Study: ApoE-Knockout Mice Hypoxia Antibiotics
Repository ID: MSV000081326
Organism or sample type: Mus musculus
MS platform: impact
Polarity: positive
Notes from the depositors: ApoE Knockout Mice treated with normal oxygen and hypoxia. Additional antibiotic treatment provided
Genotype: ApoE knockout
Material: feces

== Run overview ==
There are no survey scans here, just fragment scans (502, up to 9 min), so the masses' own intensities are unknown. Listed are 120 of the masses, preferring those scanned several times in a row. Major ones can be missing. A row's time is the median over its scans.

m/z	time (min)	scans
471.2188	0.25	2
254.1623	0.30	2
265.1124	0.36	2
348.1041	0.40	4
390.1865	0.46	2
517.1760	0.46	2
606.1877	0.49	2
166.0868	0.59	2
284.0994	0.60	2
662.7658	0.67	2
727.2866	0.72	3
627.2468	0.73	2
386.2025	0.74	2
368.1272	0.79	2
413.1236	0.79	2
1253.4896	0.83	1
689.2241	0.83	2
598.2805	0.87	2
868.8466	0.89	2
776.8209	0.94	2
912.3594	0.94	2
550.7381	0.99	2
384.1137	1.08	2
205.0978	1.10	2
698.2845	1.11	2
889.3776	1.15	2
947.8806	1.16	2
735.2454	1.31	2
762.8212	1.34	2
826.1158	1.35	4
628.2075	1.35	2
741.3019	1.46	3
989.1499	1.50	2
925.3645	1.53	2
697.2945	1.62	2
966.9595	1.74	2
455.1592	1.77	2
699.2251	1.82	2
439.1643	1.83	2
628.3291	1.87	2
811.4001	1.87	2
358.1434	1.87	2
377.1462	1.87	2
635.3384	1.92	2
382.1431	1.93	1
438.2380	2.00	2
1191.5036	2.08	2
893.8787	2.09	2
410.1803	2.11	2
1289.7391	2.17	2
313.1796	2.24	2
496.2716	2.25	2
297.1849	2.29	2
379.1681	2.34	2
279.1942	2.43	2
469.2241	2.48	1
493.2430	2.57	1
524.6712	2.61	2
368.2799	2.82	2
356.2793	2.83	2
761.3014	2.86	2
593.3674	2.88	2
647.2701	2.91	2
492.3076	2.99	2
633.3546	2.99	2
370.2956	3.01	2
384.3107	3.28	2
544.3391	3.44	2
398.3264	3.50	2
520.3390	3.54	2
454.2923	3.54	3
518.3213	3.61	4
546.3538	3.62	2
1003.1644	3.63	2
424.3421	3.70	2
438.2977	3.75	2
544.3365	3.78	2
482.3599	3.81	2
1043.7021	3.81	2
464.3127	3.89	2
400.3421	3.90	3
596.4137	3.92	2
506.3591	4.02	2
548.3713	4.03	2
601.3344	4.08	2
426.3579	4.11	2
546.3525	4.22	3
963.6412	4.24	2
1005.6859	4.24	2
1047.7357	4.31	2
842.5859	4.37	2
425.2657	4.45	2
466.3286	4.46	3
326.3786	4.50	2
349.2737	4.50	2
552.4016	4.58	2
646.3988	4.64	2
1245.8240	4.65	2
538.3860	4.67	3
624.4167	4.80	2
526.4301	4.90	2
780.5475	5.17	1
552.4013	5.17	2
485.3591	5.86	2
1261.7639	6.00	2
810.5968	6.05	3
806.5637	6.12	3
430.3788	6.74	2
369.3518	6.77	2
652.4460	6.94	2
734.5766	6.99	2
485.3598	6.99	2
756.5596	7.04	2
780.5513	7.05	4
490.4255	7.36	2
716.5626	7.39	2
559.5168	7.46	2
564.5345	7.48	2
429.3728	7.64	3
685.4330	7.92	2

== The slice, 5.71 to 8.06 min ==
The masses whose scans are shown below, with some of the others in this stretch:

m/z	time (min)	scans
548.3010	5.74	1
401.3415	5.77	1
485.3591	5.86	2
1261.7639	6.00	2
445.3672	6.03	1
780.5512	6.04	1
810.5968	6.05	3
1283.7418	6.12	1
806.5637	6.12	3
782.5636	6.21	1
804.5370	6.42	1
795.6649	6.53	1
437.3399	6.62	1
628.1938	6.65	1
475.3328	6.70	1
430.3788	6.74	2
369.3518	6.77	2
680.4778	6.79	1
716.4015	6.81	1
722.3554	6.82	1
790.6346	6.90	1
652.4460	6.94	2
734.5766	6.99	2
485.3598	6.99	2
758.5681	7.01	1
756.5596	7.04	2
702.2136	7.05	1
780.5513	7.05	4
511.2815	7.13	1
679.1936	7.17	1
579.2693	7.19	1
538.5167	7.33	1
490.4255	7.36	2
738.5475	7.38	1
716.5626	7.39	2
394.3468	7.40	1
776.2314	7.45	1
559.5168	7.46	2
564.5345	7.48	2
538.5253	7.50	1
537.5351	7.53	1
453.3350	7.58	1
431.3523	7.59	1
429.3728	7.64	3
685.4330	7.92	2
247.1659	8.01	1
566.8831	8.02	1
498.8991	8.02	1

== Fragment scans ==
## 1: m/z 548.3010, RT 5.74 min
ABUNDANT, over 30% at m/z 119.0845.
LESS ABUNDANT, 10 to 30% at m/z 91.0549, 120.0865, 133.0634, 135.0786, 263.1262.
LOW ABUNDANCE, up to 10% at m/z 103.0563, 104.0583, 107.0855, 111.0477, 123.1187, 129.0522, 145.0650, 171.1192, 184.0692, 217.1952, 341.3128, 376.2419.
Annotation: Low-mass fragments fit 107.0855 C8H11+, 91.0549 C7H7+.

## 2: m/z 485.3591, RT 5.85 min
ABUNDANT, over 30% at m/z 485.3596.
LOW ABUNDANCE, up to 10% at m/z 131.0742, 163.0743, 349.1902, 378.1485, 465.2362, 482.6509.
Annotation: Composition C29H50NaO4+; not identified further. Another ion of the same compound would help confirm this.

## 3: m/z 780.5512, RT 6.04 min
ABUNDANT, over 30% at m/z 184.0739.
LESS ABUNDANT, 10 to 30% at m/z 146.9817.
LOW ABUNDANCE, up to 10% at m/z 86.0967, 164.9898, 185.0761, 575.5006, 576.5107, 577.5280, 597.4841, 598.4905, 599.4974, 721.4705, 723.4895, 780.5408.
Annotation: Best ion formula, uncertain: C42H80NNaO8P+. Estimated probability 0.62.
Peak formulas, by exact mass: m/z 146.9817 C2H5NaO4P+ | m/z 723.4895 C39H73NaO8P+ (C3H7N lost)

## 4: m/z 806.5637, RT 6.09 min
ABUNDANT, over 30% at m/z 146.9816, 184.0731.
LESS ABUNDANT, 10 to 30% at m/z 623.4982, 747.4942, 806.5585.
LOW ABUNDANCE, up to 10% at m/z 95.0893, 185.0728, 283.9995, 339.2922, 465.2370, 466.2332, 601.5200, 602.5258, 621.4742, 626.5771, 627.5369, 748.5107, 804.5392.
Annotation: A weak lead: PC 38:6, C46H80NO8P, [M+H]+. Estimated probability 0.59.
Peak formulas, by exact mass: m/z 184.0731 C5H15NO4P+ | m/z 465.2370 C25H38O6P+ | m/z 466.2332 C24H37NO6P+ | m/z 601.5200 C39H69O4+ | m/z 627.5369 C41H71O4+ | m/z 747.4942 C43H72O8P+ (C3H9N lost)

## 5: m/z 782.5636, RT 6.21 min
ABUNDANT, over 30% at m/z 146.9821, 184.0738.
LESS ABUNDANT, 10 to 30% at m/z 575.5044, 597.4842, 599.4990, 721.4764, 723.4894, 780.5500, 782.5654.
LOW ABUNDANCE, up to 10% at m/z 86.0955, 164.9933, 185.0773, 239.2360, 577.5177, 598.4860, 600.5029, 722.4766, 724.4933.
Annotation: Best ion formula, uncertain: C42H82NNaO8P+. Estimated probability 0.86.
Peak formulas, by exact mass: m/z 86.0955 C5H12N+ | m/z 146.9821 C2H5NaO4P+ | m/z 723.4894 C39H73NaO8P+ (C3H9N lost) | m/z 782.5654 C42H82NNaO8P+ (precursor)

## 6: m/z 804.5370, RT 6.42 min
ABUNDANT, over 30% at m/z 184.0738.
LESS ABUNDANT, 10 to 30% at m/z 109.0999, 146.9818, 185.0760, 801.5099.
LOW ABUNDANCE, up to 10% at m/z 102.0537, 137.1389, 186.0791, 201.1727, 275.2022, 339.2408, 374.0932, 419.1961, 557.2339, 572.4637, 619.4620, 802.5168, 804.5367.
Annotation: Tentatively CCCCCCCCCCCCCC(=O)OCC(COP(=O)([O-])OCC[N+](C)(C)C)OC(=O)CCCCCCC1C(O)CC(=O)C1C=CC(O)CCCCC or a related isomer (C42H78NO11P, [M+H]+). Estimated probability 0.50. Class: Glycerophospholipids.
Peak formulas, by exact mass: m/z 102.0537 C4H8NO2+ | m/z 109.0999 C8H13+ | m/z 184.0738 C5H15NO4P+ | m/z 275.2022 C18H27O2+ | m/z 419.1961 C23H32O5P+ | m/z 804.5367 C42H79NO11P+ (precursor)

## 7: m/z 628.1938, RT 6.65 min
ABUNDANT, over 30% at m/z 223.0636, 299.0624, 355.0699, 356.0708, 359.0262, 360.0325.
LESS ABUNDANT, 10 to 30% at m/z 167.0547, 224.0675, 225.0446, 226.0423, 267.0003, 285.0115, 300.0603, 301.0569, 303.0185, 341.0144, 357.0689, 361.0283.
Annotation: Reads as siloxane background ion. Estimated probability 0.95.

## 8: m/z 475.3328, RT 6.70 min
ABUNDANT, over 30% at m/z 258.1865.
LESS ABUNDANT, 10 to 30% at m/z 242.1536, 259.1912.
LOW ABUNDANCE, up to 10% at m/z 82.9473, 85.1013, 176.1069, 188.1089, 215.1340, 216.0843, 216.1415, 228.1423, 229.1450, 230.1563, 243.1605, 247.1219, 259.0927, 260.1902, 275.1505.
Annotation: Best ion formula, uncertain: C31H43N2O2+. A better scan would help confirm this. Estimated probability 0.74.
Peak formulas, by exact mass: m/z 85.1013 C6H13+ | m/z 176.1069 C11H14NO+ | m/z 242.1536 C16H20NO+ | m/z 247.1219 C17H15N2+ | m/z 258.1865 C17H24NO+

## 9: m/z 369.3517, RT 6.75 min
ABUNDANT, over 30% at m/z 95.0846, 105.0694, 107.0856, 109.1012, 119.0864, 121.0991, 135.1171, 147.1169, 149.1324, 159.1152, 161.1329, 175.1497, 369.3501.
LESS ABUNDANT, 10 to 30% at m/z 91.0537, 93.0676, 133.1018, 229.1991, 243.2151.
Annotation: Tentatively 5-beta-cholestan-3-beta,6-beta-diol, CC(C)CCCC(C)C1CCC2C3CC(O)C4CC(O)CCC4(C)C3CCC12C or a related isomer (C27H48O2, [M+H-2H2O]+). Estimated probability 0.65.
Peak formulas, by exact mass: m/z 91.0537 C7H7+ | m/z 95.0846 C7H11+ | m/z 105.0694 C8H9+ | m/z 107.0856 C8H11+ | m/z 109.1012 C8H13+ | m/z 119.0864 C9H11+ | m/z 133.1018 C10H13+ | m/z 135.1171 C10H15+ | m/z 147.1169 C11H15+ | m/z 149.1324 C11H17+ | m/z 161.1329 C12H17+ | m/z 369.3501 C27H45+ (precursor)

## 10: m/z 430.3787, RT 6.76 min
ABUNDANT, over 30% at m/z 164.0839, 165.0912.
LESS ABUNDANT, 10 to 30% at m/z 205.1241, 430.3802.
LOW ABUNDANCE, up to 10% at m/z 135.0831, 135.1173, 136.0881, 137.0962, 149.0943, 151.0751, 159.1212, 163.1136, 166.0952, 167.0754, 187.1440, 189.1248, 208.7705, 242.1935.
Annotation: Best ion formula, uncertain: C29H49O2+. The selected precursor is its M+1 isotope peak. Estimated probability 0.68.

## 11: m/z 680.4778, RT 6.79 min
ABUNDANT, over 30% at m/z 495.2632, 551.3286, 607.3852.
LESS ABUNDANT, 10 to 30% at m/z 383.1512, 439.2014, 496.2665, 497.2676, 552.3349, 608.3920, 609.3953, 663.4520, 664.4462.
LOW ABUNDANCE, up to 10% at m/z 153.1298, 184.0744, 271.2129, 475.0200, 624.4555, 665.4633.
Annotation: Likely Tris(2,4-di-tert-butylphenyl)phosphate, CC(C)(C)c1ccc(OP(=O)(Oc2ccc(C(C)(C)C)cc2C(C)(C)C)Oc2ccc(C(C)(C)C)cc2C(C)(C)C)c(C(C)(C)C)c1 (C42H63O4P, [M+NH4]+). Estimated probability 0.76. Class: Organic phosphoric acids and derivatives.
Possible structures for C42H63O4P [M+NH4]+ (probability): Tris(2,4-di-tert-butylphenyl)phosphate, CC(C)(C)c1ccc(OP(=O)(Oc2ccc(C(C)(C)C)cc2C(C)(C)C)Oc2ccc(C(C)(C)C)cc2C(C)(C)C)c(C(C)(C)C)c1 0.76 | none of these 0.24
Peak formulas, by exact mass: m/z 439.2014 C26H32O4P+ | m/z 495.2632 C30H40O4P+ | m/z 551.3286 C34H48O4P+ | m/z 607.3852 C38H56O4P+ (C4H11N lost) | m/z 624.4555 C39H63NO3P+ (C3H4O lost) | m/z 663.4520 C42H64O4P+ (NH3 lost) | m/z 664.4462 C41H63NO4P+ (CH4 lost)

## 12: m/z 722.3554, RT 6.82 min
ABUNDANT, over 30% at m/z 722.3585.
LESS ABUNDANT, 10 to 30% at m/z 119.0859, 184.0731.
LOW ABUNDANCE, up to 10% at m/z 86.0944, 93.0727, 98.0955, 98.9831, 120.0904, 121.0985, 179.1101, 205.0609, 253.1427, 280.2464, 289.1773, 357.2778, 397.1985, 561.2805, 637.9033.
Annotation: Low-mass fragments fit 119.0859 C9H11+, 98.0955 C6H12N+.

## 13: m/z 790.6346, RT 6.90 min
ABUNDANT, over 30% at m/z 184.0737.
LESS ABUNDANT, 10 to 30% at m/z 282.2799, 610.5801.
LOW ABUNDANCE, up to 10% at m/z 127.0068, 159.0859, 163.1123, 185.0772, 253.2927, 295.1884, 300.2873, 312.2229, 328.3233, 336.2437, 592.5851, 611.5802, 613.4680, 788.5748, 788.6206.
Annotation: Best ion formula, uncertain: C44H89NO8P+. Estimated probability 0.89. Class: Glycerophospholipids.
Peak formulas, by exact mass: m/z 163.1123 C11H15O+ | m/z 184.0737 C5H15NO4P+ | m/z 282.2799 C18H36NO+ | m/z 295.1884 C17H27O4+ | m/z 300.2873 C18H38NO2+ | m/z 328.3233 C20H42NO2+ | m/z 592.5851 C42H74N+ | m/z 611.5802 C42H75O2+

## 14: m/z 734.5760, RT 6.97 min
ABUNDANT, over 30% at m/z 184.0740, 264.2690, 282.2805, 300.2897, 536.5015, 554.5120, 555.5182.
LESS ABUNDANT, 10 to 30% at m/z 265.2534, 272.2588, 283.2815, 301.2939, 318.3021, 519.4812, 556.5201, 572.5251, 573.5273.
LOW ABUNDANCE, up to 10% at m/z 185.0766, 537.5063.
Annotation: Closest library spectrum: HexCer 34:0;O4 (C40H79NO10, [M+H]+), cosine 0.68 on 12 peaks; too weak to name it. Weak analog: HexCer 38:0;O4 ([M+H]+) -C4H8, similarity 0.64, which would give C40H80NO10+. Losses from the precursor: C6H10O5 to 572.5251, C6H12O6 to 554.5120.

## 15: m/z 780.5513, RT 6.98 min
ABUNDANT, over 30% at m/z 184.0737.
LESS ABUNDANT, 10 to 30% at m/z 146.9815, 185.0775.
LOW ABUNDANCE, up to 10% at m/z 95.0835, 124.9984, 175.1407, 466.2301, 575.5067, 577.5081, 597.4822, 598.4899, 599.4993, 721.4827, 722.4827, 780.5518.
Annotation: Best ion formula, uncertain: C42H80NNaO8P+. Estimated probability 0.62.
Peak formulas, by exact mass: m/z 146.9815 C2H5NaO4P+ | m/z 466.2301 C22H38NNaO6P+ | m/z 575.5067 C37H67O4+ | m/z 721.4827 C39H71NaO8P+ (C3H9N lost) | m/z 780.5518 C42H80NNaO8P+ (precursor)

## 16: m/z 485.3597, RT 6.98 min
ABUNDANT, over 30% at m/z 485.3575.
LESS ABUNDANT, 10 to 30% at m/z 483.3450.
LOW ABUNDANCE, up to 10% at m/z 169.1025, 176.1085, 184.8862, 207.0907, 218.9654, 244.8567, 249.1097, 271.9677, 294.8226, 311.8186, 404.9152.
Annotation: Best ion formula, uncertain: C29H50NaO4+. Another ion of the same compound would help confirm this.

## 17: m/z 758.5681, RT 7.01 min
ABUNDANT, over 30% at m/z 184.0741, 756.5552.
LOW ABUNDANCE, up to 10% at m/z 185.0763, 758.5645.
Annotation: PC 34:2, C42H80NO8P, [M+H]+; phosphatidylcholine by its class-specific fragments.

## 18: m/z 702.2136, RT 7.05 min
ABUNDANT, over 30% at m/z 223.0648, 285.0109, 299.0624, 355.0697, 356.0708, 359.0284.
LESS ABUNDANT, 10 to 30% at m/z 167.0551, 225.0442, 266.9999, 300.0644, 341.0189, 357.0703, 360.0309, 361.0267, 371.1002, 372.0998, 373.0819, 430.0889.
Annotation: Reads as siloxane background ion. Estimated probability 0.95.

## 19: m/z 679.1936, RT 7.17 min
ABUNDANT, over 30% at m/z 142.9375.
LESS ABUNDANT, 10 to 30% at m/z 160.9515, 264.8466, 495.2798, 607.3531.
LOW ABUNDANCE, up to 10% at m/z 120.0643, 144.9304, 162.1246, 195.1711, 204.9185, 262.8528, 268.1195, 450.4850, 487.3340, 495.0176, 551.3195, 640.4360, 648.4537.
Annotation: Low-mass fragments fit 120.0643 C4H10NO3+.

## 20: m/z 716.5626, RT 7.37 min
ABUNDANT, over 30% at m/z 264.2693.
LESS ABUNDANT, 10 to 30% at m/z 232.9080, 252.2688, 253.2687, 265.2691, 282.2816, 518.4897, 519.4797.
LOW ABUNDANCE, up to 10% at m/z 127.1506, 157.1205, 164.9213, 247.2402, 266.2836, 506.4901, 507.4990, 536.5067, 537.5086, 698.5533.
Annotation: A weak lead: HexCer 34:1;O3, C40H77NO9, [M+H]+. Estimated probability 0.68.
Peak formulas, by exact mass: m/z 247.2402 C18H31+ | m/z 252.2688 C17H34N+ | m/z 264.2693 C18H34N+ | m/z 266.2836 C18H36N+ | m/z 506.4901 C33H64NO2+ | m/z 518.4897 C34H64NO2+ | m/z 536.5067 C34H66NO3+ | m/z 698.5533 C40H76NO8+ (H2O lost)

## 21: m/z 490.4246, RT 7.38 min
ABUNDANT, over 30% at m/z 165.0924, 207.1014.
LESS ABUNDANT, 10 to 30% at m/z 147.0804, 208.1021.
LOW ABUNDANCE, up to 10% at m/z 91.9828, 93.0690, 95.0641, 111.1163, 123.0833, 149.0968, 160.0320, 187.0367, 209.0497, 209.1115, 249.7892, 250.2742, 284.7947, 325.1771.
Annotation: [M+NH4]+ of C31H52O3: alpha-TOCHOPHERYL ACETATE, CC(=O)Oc1c(C)c(C)c2c(c1C)CCC(C)(CCCC(C)CCCC(C)CCCC(C)C)O2, or an isomer much like it. A better scan would help confirm this. Estimated probability 0.93.
Possible structures for C31H52O3 [M+NH4]+ (probability): alpha-TOCHOPHERYL ACETATE, CC(=O)Oc1c(C)c(C)c2c(c1C)CCC(C)(CCCC(C)CCCC(C)CCCC(C)C)O2 0.25 | CC(=O)Oc1c(C)c(C)c2c(c1C)CCC(C)(CCCCC(C)CCCC(C)CCC(C)C)O2 0.10 | CCCCCCCCCCCCCCCCC1(C)CCc2c(C)c(OC(C)=O)c(C)c(C)c2O1 0.10 | CCC(CCCC(C)CCCC(C)C)CCC1(C)CCc2c(C)c(OC(C)=O)c(C)c(C)c2O1 0.06 | CCC(C)CCCC(C)CCCC(C)CCC1(C)CCc2c(C)c(OC(C)=O)c(C)c(C)c2O1 0.05 | none of these 0.44
Peak formulas, by exact mass: m/z 93.0690 C7H9+ | m/z 111.1163 C8H15+ | m/z 147.0804 C10H11O+ | m/z 149.0968 C10H13O+ | m/z 165.0924 C10H13O2+ | m/z 207.1014 C12H15O3+

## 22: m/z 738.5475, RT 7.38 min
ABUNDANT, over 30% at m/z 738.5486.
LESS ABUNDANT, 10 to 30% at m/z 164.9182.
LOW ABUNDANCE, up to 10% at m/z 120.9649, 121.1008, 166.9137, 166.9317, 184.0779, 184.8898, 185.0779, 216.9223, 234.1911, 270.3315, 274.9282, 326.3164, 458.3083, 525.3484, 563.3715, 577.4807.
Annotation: Elutes with scan 20, and the two masses fit one molecule, C40H77NO9, as [M+H]+ there and [M+Na]+ here. Without that clue: Best ion formula, uncertain: C42H77NO7P+. A better scan would help confirm this.

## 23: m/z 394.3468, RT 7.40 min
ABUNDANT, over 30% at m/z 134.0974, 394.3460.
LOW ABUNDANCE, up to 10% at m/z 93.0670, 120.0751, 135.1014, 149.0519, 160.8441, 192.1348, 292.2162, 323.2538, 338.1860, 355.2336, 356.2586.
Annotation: [M+H]+ of C28H43N; best candidate, uncertain: DODPA, CC(C)(C)CC(C)(C)c1ccc(Nc2ccc(C(C)(C)CC(C)(C)C)cc2)cc1. Estimated probability 0.70.
Possible structures for C28H43N [M+H]+ (probability): DODPA, CC(C)(C)CC(C)(C)c1ccc(Nc2ccc(C(C)(C)CC(C)(C)C)cc2)cc1 0.70 | none of these 0.30
Peak formulas, by exact mass: m/z 134.0974 C9H12N+ | m/z 394.3460 C28H44N+ (precursor)

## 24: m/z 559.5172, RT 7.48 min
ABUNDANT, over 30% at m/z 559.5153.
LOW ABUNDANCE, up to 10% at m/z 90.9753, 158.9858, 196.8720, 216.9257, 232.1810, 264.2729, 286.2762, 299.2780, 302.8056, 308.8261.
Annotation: Best ion formula, uncertain: C34H68N2NaO2+. Another ion of the same compound would help confirm this.

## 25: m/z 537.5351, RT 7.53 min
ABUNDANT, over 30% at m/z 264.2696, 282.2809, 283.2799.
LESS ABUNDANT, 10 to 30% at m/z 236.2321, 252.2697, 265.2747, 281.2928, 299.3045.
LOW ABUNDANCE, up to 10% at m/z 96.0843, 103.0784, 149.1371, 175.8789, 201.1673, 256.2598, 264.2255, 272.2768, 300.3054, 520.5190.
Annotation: Tentatively N-[2-(hexadecanoylamino)ethyl]hexadecanamide, CCCCCCCCCCCCCCCC(=O)NCCNC(=O)CCCCCCCCCCCCCCC or a related isomer (C34H68N2O2, [M+H]+). A better scan would help confirm this. Estimated probability 0.70.
Peak formulas, by exact mass: m/z 252.2697 C17H34N+ | m/z 264.2696 C18H34N+ | m/z 281.2928 C18H37N2+ | m/z 282.2809 C18H36NO+ | m/z 299.3045 C18H39N2O+

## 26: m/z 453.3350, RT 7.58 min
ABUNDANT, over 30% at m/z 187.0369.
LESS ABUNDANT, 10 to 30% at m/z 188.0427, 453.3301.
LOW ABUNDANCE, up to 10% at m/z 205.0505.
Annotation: Best ion formula, uncertain: C28H46NaO3+. Estimated probability 0.58.
Possible structures for C28H46O3 [M+Na]+ (probability): Cc1c(O)cc2c(c1C=O)OC(C)(CCCC(C)CCCC(C)CCCC(C)C)CC2 0.11 | Cc1cc(O)c(C=O)c2c1OC(C)(CCCC(C)CCCC(C)CCCC(C)C)CC2 0.10 | CC(=O)c1c(O)ccc2c1OC(C)(CCCC(C)CCCC(C)CCCC(C)C)CC2 0.06 | CC(=O)c1cc2c(cc1O)OC(C)(CCCC(C)CCCC(C)CCCC(C)C)CC2 0.04 | none of these 0.69
Peak formulas, by exact mass: m/z 187.0369 C9H8NaO3+ | m/z 453.3301 C28H46NaO3+ (precursor)

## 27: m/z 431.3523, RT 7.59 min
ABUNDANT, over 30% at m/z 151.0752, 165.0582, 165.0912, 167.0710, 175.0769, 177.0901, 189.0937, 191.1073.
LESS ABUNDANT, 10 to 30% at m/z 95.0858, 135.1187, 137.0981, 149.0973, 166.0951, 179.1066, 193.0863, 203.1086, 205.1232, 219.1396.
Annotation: Best ion formula, uncertain: C28H47O3+. A better scan would help confirm this. Estimated probability 0.80.
Peak formulas, by exact mass: m/z 95.0858 C7H11+ | m/z 149.0973 C10H13O+ | m/z 151.0752 C9H11O2+ | m/z 165.0912 C10H13O2+ | m/z 167.0710 C9H11O3+ | m/z 177.0901 C11H13O2+ | m/z 179.1066 C11H15O2+ | m/z 191.1073 C12H15O2+ | m/z 193.0863 C11H13O3+ | m/z 205.1232 C13H17O2+ | m/z 219.1396 C14H19O2+

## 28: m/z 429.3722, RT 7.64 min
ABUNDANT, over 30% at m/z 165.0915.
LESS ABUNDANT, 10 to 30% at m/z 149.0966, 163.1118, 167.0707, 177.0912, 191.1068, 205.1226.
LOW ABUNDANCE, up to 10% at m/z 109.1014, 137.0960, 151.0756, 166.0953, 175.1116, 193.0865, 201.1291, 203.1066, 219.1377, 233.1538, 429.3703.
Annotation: Best ion formula, uncertain: C29H49O2+. Estimated probability 0.58.
Peak formulas, by exact mass: m/z 109.1014 C8H13+ | m/z 137.0960 C9H13O+ | m/z 149.0966 C10H13O+ | m/z 151.0756 C9H11O2+ | m/z 163.1118 C11H15O+ | m/z 165.0915 C10H13O2+ | m/z 175.1116 C12H15O+ | m/z 177.0912 C11H13O2+ | m/z 191.1068 C12H15O2+ | m/z 201.1291 C14H17O+ | m/z 203.1066 C13H15O2+ | m/z 205.1226 C13H17O2+ | m/z 219.1377 C14H19O2+ | m/z 233.1538 C15H21O2+ | m/z 429.3703 C29H49O2+ (precursor)

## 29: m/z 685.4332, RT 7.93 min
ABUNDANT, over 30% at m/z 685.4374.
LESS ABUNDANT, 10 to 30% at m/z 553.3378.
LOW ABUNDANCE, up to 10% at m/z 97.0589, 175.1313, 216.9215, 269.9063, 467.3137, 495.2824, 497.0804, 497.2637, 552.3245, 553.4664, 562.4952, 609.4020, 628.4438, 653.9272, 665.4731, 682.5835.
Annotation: Best ion formula, uncertain: C42H63NaO4P+. Another ion of the same compound would help confirm this.

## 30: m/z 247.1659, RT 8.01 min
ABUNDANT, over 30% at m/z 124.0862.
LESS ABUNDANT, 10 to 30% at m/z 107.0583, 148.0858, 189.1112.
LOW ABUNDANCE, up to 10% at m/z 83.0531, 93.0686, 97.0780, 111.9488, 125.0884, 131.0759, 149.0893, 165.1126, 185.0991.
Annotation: Best ion formula, uncertain: C12H19N6+. The call may need more than this one scan. Estimated probability 0.52.
Peak formulas, by exact mass: m/z 124.0862 C6H10N3+ | m/z 148.0858 C8H10N3+ (C4H9N3 lost) | m/z 165.1126 C8H13N4+ (C4H6N2 lost)

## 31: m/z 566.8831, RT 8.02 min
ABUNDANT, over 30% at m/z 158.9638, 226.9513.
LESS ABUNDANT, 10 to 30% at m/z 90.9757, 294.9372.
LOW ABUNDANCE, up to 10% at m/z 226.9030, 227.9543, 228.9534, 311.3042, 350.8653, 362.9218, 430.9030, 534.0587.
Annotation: Reads as inorganic or metal-containing ion. Estimated probability 0.80.

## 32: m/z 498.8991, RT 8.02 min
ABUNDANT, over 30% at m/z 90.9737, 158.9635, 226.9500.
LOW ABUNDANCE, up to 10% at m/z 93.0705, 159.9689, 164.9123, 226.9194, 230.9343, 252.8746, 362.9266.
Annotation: Reads as salt cluster ion. Estimated probability 0.96.

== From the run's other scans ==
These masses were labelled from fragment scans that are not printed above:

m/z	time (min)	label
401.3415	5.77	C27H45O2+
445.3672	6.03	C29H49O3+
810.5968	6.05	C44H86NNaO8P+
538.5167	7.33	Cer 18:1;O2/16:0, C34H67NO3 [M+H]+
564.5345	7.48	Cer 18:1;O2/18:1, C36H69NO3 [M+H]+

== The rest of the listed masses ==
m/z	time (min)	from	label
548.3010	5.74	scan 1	unassigned
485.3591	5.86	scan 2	probably C29H50NaO4+
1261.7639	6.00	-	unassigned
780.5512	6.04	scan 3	tentatively C42H80NNaO8P+
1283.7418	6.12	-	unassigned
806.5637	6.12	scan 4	tentatively PC 38:6, C46H80NO8P [M+H]+
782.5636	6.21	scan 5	tentatively C42H82NNaO8P+
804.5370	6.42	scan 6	tentatively CCCCCCCCCCCCCC(=O)OCC(COP(=O)([O-])OCC[N+](C)(C)C)OC(=O)CCCCCCC1C(O)CC(=O)C1C=CC(O)CCCCC or an isomer, C42H78NO11P [M+H]+
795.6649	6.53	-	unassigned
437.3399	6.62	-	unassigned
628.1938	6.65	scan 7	probably a siloxane background ion
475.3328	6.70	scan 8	tentatively C31H43N2O2+
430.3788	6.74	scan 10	perhaps an isotope peak of C29H49O2+
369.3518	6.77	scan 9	tentatively 5-beta-cholestan-3-beta,6-beta-diol or an isomer, C27H48O2 [M+H-2H2O]+
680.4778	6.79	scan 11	likely Tris(2,4-di-tert-butylphenyl)phosphate, C42H63O4P [M+NH4]+, usually a lab contaminant
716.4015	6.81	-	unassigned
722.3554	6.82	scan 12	unassigned
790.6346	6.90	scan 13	tentatively C44H89NO8P+
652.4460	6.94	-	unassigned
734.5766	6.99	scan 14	unassigned
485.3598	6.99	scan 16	tentatively C29H50NaO4+
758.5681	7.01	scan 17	PC 34:2, C42H80NO8P [M+H]+
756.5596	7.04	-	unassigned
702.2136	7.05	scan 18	probably a siloxane background ion
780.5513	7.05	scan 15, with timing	probably [M+Na]+ of the molecule that gives 758.5681 (PC 34:2)
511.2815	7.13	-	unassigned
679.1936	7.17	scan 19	unassigned
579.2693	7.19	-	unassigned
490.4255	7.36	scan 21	likely alpha-TOCHOPHERYL ACETATE or an isomer, C31H52O3 [M+NH4]+
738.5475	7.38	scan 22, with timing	tentatively C42H77NO7P+, though it may just be [M+Na]+ of the molecule that gives 716.5626 (tentatively HexCer 34:1;O3)
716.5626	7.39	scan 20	tentatively HexCer 34:1;O3, C40H77NO9 [M+H]+
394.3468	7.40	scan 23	tentatively DODPA, C28H43N [M+H]+, usually a lab contaminant
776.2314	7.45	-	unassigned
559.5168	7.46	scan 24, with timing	probably [M+Na]+ of the molecule that gives 537.5351 (tentatively N-[2-(hexadecanoylamino)ethyl]hexadecanamide or an isomer), usually a lab contaminant
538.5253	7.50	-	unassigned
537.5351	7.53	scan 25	tentatively N-[2-(hexadecanoylamino)ethyl]hexadecanamide or an isomer, C34H68N2O2 [M+H]+, usually a lab contaminant
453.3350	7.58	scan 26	tentatively C28H46NaO3+
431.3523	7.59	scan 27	tentatively C28H47O3+
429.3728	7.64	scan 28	tentatively C29H49O2+
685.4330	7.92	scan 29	tentatively C42H63NaO4P+
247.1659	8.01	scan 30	tentatively C12H19N6+
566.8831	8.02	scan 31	probably an inorganic or metal-containing ion
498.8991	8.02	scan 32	probably a salt cluster ion

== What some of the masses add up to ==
- At 7.01 min, 2 masses probably come from one molecule, PC 34:2 (C42H80NO8P): 758.5681 [M+H]+ and 780.5513 [M+Na]+.
- At 7.53 min, 2 masses probably come from one molecule, tentatively N-[2-(hexadecanoylamino)ethyl]hexadecanamide or an isomer (C34H68N2O2), usually a lab contaminant: 537.5351 [M+H]+ and 559.5168 [M+Na]+.